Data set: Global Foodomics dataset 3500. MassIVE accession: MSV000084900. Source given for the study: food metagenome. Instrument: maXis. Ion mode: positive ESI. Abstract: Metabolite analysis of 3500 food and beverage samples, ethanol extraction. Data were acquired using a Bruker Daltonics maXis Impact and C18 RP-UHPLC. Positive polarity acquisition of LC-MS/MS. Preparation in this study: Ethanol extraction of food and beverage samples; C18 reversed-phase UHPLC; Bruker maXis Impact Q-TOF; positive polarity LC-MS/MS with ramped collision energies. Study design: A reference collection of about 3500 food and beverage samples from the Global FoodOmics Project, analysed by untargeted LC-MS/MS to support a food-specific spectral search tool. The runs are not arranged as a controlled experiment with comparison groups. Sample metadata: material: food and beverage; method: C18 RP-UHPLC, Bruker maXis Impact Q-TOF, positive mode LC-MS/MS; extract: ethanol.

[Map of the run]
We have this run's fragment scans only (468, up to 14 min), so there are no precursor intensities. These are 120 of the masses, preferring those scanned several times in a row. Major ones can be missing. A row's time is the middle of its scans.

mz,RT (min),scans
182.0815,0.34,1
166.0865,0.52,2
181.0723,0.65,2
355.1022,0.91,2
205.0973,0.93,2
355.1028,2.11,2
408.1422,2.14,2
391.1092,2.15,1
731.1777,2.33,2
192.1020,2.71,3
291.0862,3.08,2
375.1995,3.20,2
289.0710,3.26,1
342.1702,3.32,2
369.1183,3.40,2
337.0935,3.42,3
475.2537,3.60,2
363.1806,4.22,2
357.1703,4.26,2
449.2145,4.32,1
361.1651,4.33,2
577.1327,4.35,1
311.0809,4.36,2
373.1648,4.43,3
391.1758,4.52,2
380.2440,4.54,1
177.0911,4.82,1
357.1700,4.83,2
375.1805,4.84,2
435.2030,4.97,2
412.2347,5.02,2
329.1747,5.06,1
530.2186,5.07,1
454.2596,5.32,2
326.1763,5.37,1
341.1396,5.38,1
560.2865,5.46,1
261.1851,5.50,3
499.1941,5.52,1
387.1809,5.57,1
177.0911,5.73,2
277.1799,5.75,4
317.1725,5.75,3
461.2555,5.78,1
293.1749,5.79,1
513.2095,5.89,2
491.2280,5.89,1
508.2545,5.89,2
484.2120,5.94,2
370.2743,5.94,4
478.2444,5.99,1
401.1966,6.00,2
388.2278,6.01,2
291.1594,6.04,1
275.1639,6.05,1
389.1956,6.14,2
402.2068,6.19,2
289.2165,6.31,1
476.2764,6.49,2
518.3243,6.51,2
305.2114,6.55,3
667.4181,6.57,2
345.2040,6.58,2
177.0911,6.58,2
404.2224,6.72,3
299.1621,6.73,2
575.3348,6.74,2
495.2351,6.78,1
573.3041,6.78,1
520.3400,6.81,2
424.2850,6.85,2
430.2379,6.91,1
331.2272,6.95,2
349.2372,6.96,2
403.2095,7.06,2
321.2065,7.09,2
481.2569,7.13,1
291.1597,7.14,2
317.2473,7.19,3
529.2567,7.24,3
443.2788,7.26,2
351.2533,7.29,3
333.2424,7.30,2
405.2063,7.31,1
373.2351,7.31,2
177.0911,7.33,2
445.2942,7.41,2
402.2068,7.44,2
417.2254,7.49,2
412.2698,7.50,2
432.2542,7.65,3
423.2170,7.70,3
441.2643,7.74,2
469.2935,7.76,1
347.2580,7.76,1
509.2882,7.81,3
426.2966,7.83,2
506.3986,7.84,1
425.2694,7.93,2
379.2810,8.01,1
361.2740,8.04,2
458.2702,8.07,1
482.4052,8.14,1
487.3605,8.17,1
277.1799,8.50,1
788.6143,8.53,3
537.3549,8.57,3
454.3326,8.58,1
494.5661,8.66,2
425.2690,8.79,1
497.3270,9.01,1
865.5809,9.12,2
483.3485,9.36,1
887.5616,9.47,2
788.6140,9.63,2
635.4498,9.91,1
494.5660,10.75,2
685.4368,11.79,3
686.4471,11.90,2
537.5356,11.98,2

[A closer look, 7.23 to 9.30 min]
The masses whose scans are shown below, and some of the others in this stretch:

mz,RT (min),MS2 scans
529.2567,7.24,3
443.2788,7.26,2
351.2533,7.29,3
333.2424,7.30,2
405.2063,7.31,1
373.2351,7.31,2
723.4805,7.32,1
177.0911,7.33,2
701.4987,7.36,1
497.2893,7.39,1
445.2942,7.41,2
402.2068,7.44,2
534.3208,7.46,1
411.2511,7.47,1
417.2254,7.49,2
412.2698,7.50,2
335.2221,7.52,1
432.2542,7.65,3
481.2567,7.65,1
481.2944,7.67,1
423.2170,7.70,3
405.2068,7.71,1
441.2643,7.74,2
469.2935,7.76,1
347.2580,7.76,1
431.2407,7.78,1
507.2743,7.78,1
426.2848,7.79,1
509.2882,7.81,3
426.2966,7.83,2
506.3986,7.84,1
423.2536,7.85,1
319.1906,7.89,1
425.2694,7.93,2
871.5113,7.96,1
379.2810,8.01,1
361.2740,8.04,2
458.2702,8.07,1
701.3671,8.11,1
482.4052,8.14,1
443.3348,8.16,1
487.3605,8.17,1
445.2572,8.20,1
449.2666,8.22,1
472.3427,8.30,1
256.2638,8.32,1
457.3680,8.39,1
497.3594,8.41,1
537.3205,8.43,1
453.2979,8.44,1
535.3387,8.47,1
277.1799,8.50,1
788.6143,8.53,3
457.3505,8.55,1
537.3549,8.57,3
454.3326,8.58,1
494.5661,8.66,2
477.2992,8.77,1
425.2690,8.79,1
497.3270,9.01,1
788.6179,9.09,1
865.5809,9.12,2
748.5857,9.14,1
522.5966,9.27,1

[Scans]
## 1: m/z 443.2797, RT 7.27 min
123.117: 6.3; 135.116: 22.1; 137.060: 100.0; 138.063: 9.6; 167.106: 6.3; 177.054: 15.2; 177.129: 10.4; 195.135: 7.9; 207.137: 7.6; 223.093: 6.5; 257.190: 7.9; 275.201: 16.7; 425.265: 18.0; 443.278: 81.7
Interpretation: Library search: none. No confident formula. Small ions: 123.117 C9H15+.

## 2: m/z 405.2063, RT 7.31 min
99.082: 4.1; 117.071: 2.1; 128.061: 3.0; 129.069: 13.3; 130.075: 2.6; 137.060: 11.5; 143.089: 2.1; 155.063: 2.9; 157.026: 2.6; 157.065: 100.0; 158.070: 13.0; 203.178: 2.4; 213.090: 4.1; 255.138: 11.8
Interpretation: Tentative composition C26H29O4+.
Assigned peaks: 255.138 C17H19O2+ | 157.065 C11H9O+ | 129.069 C10H9+ | 99.082 C6H11O+

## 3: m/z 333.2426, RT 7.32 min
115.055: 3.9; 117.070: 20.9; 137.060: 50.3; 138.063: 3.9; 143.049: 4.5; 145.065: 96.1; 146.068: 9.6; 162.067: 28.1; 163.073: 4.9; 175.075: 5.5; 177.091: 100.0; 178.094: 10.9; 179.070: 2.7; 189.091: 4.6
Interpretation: Ion formula C21H33O3+; adduct and structure open.
Assigned peaks: 189.091 C12H13O2+ | 177.091 C11H13O2+ | 175.075 C11H11O2+ | 162.067 C10H10O2+• | 145.065 C10H9O+ | 143.049 C10H7O+ | 117.070 C9H9+

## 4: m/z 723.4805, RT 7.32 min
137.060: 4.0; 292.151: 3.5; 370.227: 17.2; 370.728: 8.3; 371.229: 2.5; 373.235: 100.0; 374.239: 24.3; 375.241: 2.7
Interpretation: [2M+Na]+ of C21H34O4; probably 10-Gingerol, CCCCCCCCCC(O)CC(=O)CCc1ccc(O)c(OC)c1 or a near isomer. Likely class: Phenols. Another ion of the same compound would help confirm this.
Assigned peaks: 373.235 C21H34NaO4+

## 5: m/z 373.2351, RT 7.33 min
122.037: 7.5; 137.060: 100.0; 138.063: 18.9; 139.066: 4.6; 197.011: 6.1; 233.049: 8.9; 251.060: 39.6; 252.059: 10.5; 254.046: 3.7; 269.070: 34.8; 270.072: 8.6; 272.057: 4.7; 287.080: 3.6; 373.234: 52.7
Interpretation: Appears at about the same time as scan 4, and together they fit one molecule, C21H34O4, as [2M+Na]+ there and [M+Na]+ here. [M+Na]+ of C21H34O4; probably 10-Gingerol, CCCCCCCCCC(O)CC(=O)CCc1ccc(O)c(OC)c1 or a near isomer.

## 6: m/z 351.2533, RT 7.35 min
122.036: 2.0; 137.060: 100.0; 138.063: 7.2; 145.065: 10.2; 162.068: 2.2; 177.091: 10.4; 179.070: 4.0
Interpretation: Elutes with scan 4, and together they fit one molecule, C21H34O4, as [2M+Na]+ there and [M+H]+ here. Formula C21H34O4, ion [M+H]+. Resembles 10-Gingerol (CCCCCCCCCC(O)CC(=O)CCc1ccc(O)c(OC)c1) but not peak for peak; possibly an isomer. Chain isomers are possible. Class: Phenols.
Assigned peaks: 177.091 C11H13O2+ | 145.065 C10H9O+

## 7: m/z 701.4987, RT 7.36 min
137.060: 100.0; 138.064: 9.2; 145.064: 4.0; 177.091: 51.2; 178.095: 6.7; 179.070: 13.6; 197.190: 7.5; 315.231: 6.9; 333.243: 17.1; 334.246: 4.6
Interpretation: Elutes with scan 4, and together they fit one molecule, C21H34O4, as [2M+Na]+ there and [2M+H]+ here. The ion is then C42H69O8+.
Assigned peaks: 333.243 C21H33O3+ | 197.190 C13H25O+ | 179.070 C10H11O3+ | 177.091 C11H13O2+ | 145.064 C10H9O+

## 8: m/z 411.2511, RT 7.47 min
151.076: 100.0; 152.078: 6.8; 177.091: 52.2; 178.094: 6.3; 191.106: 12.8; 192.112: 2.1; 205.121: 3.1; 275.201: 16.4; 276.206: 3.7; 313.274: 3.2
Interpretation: Tentatively the lipid LPA 16:0 (C19H39O7P, [M+H]+). This scan alone may not settle the call.
Assigned peaks: 275.201 C18H27O2+ | 191.106 C12H15O2+ | 177.091 C11H13O2+ | 151.076 C9H11O2+

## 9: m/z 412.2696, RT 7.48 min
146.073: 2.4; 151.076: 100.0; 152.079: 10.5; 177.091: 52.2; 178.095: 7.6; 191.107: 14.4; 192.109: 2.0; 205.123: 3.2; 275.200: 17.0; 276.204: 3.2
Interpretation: [M+NH4]+ of C22H34O6; probably CCCCCC(CC(CCc1ccc(OC)c(OC)c1)OC(C)=O)OC(C)=O or a near isomer.
Assigned peaks: 275.200 C18H27O2+ | 191.107 C12H15O2+ | 177.091 C11H13O2+ | 151.076 C9H11O2+

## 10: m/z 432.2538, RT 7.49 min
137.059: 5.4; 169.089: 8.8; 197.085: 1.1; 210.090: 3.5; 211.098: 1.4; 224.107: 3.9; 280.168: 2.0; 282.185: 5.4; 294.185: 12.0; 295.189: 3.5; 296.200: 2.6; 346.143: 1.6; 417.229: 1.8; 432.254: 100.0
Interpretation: Tentative composition C28H34NO3+.
Assigned peaks: 432.254 precursor | 417.229 C27H31NO3+• | 294.185 C20H24NO+ | 282.185 C19H24NO+ | 224.107 C15H14NO+ | 169.089 C12H11N+•

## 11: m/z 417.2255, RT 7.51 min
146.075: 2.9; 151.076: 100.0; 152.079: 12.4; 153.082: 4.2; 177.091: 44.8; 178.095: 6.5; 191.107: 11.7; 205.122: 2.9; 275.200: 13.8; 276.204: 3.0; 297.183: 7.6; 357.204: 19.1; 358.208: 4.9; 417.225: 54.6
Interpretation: Comes out with scan 9, and the two masses fit one molecule, C22H34O6, as [M+NH4]+ there and [M+Na]+ here. [M+Na]+ of C22H34O6; probably CCCCCC(CC(CCc1ccc(OC)c(OC)c1)OC(C)=O)OC(C)=O or a near isomer. Likely class: Fatty Acyls.
Assigned peaks: 417.225 precursor | 357.204 C20H30NaO4+ (C2H4O2 lost) | 297.183 C18H26NaO2+ | 191.107 C12H15O2+ | 177.091 C11H13O2+ | 151.076 C9H11O2+

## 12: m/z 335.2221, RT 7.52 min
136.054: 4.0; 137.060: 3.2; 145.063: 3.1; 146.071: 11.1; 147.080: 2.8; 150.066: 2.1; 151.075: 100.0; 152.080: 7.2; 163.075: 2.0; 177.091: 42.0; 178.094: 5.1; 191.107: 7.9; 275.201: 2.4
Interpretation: Ion formula C20H31O4+; adduct and structure open.
Assigned peaks: 191.107 C12H15O2+ | 177.091 C11H13O2+ | 151.075 C9H11O2+

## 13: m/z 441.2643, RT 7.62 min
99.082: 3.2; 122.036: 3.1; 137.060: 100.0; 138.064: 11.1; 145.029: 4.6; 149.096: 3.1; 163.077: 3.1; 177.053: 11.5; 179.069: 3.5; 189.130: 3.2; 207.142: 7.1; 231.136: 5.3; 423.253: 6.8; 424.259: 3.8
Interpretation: C27H37O5+; most likely C27H36O5 as [M+H]+. No structure assigned.
Assigned peaks: 423.253 C27H35O4+ (H2O lost) | 145.029 C9H5O2+
Ranked candidates for C27H36O5 [M+H]+: CC(=CCc1cc(O)cc(C)c1O)CC(=O)CC1(C)CC2C(O)=CC(O)=CC1(C)C2(C)C 0.14 | C=C(C)C(=O)CCC(=CCCC(C)=CCCC(C)=CCc1cc(O)cc(C)c1O)C(=O)O 0.03 | other 0.83

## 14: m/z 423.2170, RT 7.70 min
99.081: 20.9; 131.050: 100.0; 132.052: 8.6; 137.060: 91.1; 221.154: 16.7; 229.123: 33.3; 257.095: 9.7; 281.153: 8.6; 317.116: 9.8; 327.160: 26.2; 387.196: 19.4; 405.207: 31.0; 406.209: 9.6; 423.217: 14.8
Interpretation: C26H31O5+; most likely C26H30O5 as [M+H]+. No structure assigned.
Assigned peaks: 423.217 precursor | 405.207 C26H29O4+ (H2O lost) | 387.196 C26H27O3+ (2 H2O lost) | 327.160 C20H23O4+ (C6H8O lost) | 281.153 C19H21O2+ | 229.123 C15H17O2+ | 221.154 C14H21O2+ | 131.050 C9H7O+ | 99.081 C6H11O+

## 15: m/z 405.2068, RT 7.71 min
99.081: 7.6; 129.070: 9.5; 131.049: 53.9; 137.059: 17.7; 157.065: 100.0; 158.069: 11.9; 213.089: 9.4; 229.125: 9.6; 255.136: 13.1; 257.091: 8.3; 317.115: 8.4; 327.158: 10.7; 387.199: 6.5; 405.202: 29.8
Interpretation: Comes out with scan 14, and together they fit one molecule, C26H30O5, as [M+H]+ there and [M+H-H2O]+ here. So this ion is probably C26H29O4+.
Assigned peaks: 405.202 precursor | 157.065 C11H9O+ | 131.049 C9H7O+ | 129.070 C10H9+ | 99.081 C6H11O+

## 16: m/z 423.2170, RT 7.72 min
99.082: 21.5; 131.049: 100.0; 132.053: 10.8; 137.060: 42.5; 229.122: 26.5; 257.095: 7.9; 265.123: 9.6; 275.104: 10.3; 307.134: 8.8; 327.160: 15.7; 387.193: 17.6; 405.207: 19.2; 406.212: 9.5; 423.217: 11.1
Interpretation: C26H31O5+; most likely C26H30O5 as [M+H]+. No structure assigned.
Assigned peaks: 423.217 precursor | 405.207 C26H29O4+ (H2O lost) | 327.160 C20H23O4+ (C6H8O lost) | 307.134 C20H19O3+ | 265.123 C18H17O2+ | 229.122 C15H17O2+ | 131.049 C9H7O+

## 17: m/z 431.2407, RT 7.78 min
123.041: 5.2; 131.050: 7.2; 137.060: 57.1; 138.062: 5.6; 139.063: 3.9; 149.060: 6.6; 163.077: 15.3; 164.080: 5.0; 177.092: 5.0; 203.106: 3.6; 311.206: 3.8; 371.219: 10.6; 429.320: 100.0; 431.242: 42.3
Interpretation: Ion formula C23H36NaO6+; adduct and structure open. Another ion of the same compound would help confirm this.

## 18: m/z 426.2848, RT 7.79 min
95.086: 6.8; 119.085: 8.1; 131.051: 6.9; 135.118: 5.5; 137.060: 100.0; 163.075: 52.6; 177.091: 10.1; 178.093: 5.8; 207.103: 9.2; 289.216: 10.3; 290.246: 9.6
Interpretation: Tentatively CCCCCCCC(CC(CCc1ccc(O)c(OC)c1)OC(C)=O)OC(C)=O or a related isomer (C23H36O6, [M+NH4]+).
Assigned peaks: 207.103 C12H15O3+ | 177.091 C11H13O2+ | 163.075 C10H11O2+ | 135.118 C10H15+ | 119.085 C9H11+ | 95.086 C7H11+

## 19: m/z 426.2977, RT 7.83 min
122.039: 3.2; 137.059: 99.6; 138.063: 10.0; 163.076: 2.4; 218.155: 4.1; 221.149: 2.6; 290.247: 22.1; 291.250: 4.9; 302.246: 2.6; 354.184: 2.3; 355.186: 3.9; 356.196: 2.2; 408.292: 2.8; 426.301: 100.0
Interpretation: Tentative composition C25H41NNaO3+. Another ion of the same compound would help confirm this.
Assigned peaks: 426.301 precursor | 218.155 C14H20NO+

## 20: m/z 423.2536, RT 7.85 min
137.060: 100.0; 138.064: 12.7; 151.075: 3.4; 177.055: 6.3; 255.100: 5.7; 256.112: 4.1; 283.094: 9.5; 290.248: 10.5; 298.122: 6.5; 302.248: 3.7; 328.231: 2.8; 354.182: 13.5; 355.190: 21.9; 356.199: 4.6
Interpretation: Tentative composition C27H35O4+.
Assigned peaks: 355.190 C22H27O4+ (C5H8 lost) | 177.055 C10H9O3+

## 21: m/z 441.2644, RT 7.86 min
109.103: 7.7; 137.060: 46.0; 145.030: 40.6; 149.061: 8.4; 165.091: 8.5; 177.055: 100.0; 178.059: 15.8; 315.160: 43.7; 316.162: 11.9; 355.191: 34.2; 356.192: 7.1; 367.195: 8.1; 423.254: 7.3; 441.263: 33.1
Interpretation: Ion formula C27H37O5+; adduct and structure open.
Assigned peaks: 441.263 precursor | 423.254 C27H35O4+ (H2O lost) | 355.191 C22H27O4+ (C5H10O lost) | 315.160 C19H23O4+ | 177.055 C10H9O3+ | 165.091 C10H13O2+ | 145.030 C9H5O2+

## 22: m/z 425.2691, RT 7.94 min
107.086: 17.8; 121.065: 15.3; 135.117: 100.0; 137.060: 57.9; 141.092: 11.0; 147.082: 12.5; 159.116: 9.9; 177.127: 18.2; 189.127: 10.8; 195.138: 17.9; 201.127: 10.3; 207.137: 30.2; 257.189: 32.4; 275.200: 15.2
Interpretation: C27H37O4+; most likely C27H36O4 as [M+H]+. No structure assigned.
Assigned peaks: 275.200 C18H27O2+ | 207.137 C13H19O2+ | 201.127 C14H17O+ | 195.138 C12H19O2+ | 189.127 C13H17O+ | 147.082 C10H11O+ | 141.092 C8H13O2+ | 135.117 C10H15+ | 121.065 C8H9O+ | 107.086 C8H11+

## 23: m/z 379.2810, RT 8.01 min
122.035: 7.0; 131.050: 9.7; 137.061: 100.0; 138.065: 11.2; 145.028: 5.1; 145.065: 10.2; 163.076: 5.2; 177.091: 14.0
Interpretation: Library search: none. No confident formula. Small ions: 145.065 C10H9O+, 122.035 C5H4N3O+.

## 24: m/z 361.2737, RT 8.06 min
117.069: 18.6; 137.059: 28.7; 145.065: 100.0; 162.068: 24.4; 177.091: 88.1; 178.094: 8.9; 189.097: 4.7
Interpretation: Ion formula C23H37O3+; adduct and structure open.
Assigned peaks: 177.091 C11H13O2+ | 162.068 C10H10O2+• | 145.065 C10H9O+

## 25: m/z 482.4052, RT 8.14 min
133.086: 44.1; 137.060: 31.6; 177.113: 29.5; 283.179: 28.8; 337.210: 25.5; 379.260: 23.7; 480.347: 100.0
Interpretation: C25H56NO7+; most likely C25H52O7 as [M+NH4]+. No structure assigned. Much of the strong signal is not assigned to this ion.

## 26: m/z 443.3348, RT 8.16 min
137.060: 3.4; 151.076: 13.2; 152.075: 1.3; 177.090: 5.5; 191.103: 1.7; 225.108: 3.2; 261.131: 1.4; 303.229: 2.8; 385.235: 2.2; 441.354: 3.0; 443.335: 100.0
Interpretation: Tentative composition C23H48NaO6+. Another ion of the same compound would help confirm this.

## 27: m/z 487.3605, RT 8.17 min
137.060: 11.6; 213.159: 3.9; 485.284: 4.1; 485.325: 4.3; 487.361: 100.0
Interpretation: Appears at about the same time as scan 25, and together they fit one molecule, C25H52O7, as [M+NH4]+ there and [M+Na]+ here. So this ion is probably C25H52NaO7+.

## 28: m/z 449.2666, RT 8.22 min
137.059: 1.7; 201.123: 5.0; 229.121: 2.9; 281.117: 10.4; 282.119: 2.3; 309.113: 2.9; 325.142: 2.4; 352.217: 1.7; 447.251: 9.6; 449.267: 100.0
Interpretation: Tentative composition C27H38NaO4+.

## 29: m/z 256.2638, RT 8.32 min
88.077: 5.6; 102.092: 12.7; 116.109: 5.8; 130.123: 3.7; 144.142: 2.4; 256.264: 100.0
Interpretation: C16H34NO+; most likely C16H33NO as [M+H]+. No structure assigned. This scan alone may not settle the call.
Assigned peaks: 256.264 precursor | 130.123 C7H16NO+ | 102.092 C5H12NO+
Ranked candidates for C16H33NO [M+H]+: Palmitamide, CCCCCCCCCCCCCCCC(N)=O 0.29 | N-tetradecylacetamide, CCCCCCCCCCCCCCNC(C)=O 0.03 | other 0.68

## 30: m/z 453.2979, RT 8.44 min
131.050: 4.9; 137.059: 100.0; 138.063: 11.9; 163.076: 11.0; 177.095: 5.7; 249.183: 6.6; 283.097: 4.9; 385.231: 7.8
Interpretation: Tentative composition C27H42NaO4+. Another ion of the same compound would help confirm this.
Assigned peaks: 249.183 C14H26NaO2+ | 163.076 C10H11O2+ | 131.050 C9H7O+

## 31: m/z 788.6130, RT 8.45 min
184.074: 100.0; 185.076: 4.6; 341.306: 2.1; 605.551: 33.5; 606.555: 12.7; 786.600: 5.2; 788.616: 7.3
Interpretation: C44H87NO8P+; most likely C44H86NO8P as [M+H]+. No structure assigned.
Assigned peaks: 788.616 precursor | 605.551 C39H73O4+ | 184.074 C5H15NO4P+

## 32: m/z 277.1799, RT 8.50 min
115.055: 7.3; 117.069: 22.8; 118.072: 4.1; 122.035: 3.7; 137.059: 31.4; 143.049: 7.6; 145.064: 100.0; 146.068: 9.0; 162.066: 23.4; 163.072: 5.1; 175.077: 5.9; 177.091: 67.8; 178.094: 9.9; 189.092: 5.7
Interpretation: Tentative composition C17H25O3+. This spectrum alone may not be enough to confirm it.
Assigned peaks: 189.092 C12H13O2+ (C5H12O lost) | 177.091 C11H13O2+ | 145.064 C10H9O+ | 143.049 C10H7O+ | 115.055 C9H7+
Ranked candidates: 6-Gingerol, CCCCCC(O)CC(=O)CCc1ccc(O)c(OC)c1 as [M+H-H2O]+ 0.23 | shogaol, CCCCCC=CC(=O)CCc1ccc(O)c(OC)c1 as [M+H]+ 0.18 | other 0.59

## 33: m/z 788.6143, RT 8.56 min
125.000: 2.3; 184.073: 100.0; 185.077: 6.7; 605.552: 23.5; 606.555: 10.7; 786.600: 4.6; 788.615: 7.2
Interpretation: Level 3: PC 36:1 | C44H86NO8P | [M+H]+.
Assigned peaks: 788.615 precursor | 605.552 C39H73O4+ | 184.073 C5H15NO4P+

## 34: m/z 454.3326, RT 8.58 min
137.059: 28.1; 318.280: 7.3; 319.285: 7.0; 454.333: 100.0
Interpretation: Tentative composition C29H44NO3+.
Assigned peaks: 454.333 precursor | 318.280 C21H36NO+
Ranked candidates for C29H43NO3 [M+H]+: CCCCCCC=CCC=CCC=CCC=CCCCC(=O)NCc1ccc(O)c(OC)c1 (in silico) 0.11 | other 0.89

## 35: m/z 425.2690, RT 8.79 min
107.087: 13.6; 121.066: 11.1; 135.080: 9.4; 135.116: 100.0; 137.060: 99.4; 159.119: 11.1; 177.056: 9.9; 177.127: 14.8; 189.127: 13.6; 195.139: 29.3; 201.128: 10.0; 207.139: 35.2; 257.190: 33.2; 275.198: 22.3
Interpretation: C27H37O4+; most likely C27H36O4 as [M+H]+. No structure assigned.
Assigned peaks: 257.190 C18H25O+ | 207.139 C13H19O2+ | 201.128 C14H17O+ | 195.139 C12H19O2+ | 189.127 C13H17O+ | 177.127 C12H17O+ | 135.116 C10H15+ | 135.080 C9H11O+ | 121.066 C8H9O+

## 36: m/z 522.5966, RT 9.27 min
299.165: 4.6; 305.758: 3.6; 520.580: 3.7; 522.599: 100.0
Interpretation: Tentative composition C36H76N+.

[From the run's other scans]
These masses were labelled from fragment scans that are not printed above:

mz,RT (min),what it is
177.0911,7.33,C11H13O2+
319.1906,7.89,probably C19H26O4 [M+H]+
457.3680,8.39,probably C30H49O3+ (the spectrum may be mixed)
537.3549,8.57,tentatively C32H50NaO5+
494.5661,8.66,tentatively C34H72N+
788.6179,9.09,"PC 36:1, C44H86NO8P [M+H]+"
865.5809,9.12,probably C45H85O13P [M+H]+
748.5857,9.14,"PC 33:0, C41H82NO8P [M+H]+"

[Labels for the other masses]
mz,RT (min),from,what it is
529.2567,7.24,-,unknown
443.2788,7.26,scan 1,unknown
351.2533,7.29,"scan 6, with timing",probably [M+H]+ of the molecule that gives 373.2351 (likely 10-Gingerol or an isomer)
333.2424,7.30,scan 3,C21H33O3+
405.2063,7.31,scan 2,tentatively C26H29O4+
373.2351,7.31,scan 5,"likely 10-Gingerol or an isomer, C21H34O4 [M+Na]+"
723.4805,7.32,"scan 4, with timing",probably [2M+Na]+ of the molecule that gives 373.2351 (likely 10-Gingerol or an isomer)
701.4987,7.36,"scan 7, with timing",probably [2M+H]+ of the molecule that gives 373.2351 (likely 10-Gingerol or an isomer)
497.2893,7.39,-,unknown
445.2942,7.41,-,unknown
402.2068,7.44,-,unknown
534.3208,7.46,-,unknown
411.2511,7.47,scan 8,"tentatively LPA 16:0, C19H39O7P [M+H]+"
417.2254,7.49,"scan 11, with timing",probably [M+Na]+ of the molecule that gives 412.2698 (likely CCCCCC(CC(CCc1ccc(OC)c(OC)c1)OC(C)=O)OC(C)=O or an isomer)
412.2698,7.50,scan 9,"likely CCCCCC(CC(CCc1ccc(OC)c(OC)c1)OC(C)=O)OC(C)=O or an isomer, C22H34O6 [M+NH4]+"
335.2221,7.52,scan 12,C20H31O4+
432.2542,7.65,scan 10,tentatively C28H34NO3+
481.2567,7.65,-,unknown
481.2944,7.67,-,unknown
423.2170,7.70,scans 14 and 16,probably C26H30O5 [M+H]+
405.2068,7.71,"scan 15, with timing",probably [M+H-H2O]+ of the molecule that gives 423.2170 (C26H30O5)
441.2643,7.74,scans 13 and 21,probably C27H36O5 [M+H]+
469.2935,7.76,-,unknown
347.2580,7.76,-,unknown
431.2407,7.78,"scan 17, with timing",probably [M+Na]+ of the molecule that gives 426.2848 (C23H36O6)
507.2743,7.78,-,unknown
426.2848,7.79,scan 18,"tentatively CCCCCCCC(CC(CCc1ccc(O)c(OC)c1)OC(C)=O)OC(C)=O or an isomer, C23H36O6 [M+NH4]+"
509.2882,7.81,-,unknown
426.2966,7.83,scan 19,tentatively C25H41NNaO3+
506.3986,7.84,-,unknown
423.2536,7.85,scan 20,tentatively C27H35O4+
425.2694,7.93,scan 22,probably C27H36O4 [M+H]+
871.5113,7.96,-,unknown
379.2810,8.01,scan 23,unknown
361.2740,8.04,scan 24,C23H37O3+
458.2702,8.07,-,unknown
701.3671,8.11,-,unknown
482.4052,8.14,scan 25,probably C25H52O7 [M+NH4]+ (the spectrum may be mixed)
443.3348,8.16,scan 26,tentatively C23H48NaO6+
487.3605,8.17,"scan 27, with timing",probably [M+Na]+ of the molecule that gives 482.4052 (C25H52O7)
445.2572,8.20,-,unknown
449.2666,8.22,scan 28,tentatively C27H38NaO4+
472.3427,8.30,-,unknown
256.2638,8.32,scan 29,probably C16H33NO [M+H]+
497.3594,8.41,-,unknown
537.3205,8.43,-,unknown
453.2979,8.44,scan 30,tentatively C27H42NaO4+
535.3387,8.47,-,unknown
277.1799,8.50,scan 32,tentatively C17H25O3+
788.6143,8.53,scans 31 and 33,"PC 36:1, C44H86NO8P [M+H]+"
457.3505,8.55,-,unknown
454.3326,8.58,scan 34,tentatively C29H44NO3+
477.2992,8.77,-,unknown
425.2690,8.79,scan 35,probably C27H36O4 [M+H]+
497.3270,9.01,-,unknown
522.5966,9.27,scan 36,tentatively C36H76N+

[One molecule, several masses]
- At 7.31 min, 4 masses probably come from one molecule, likely 10-Gingerol or an isomer (C21H34O4): 373.2351 [M+Na]+, 351.2533 [M+H]+, 701.4987 [2M+H]+ and 723.4805 [2M+Na]+.
- At 7.50 min, 2 masses probably come from one molecule, likely CCCCCC(CC(CCc1ccc(OC)c(OC)c1)OC(C)=O)OC(C)=O or an isomer (C22H34O6): 412.2698 [M+NH4]+ and 417.2254 [M+Na]+.
- At 7.70 min, 2 masses probably come from one molecule, C26H30O5: 423.2170 [M+H]+ and 405.2068 [M+H-H2O]+.
- At 7.79 min, 2 masses probably come from one molecule, tentatively CCCCCCCC(CC(CCc1ccc(O)c(OC)c1)OC(C)=O)OC(C)=O or an isomer (C23H36O6): 426.2848 [M+NH4]+ and 431.2407 [M+Na]+.
- At 8.14 min, 2 masses probably come from one molecule, C25H52O7: 482.4052 [M+NH4]+ and 487.3605 [M+Na]+.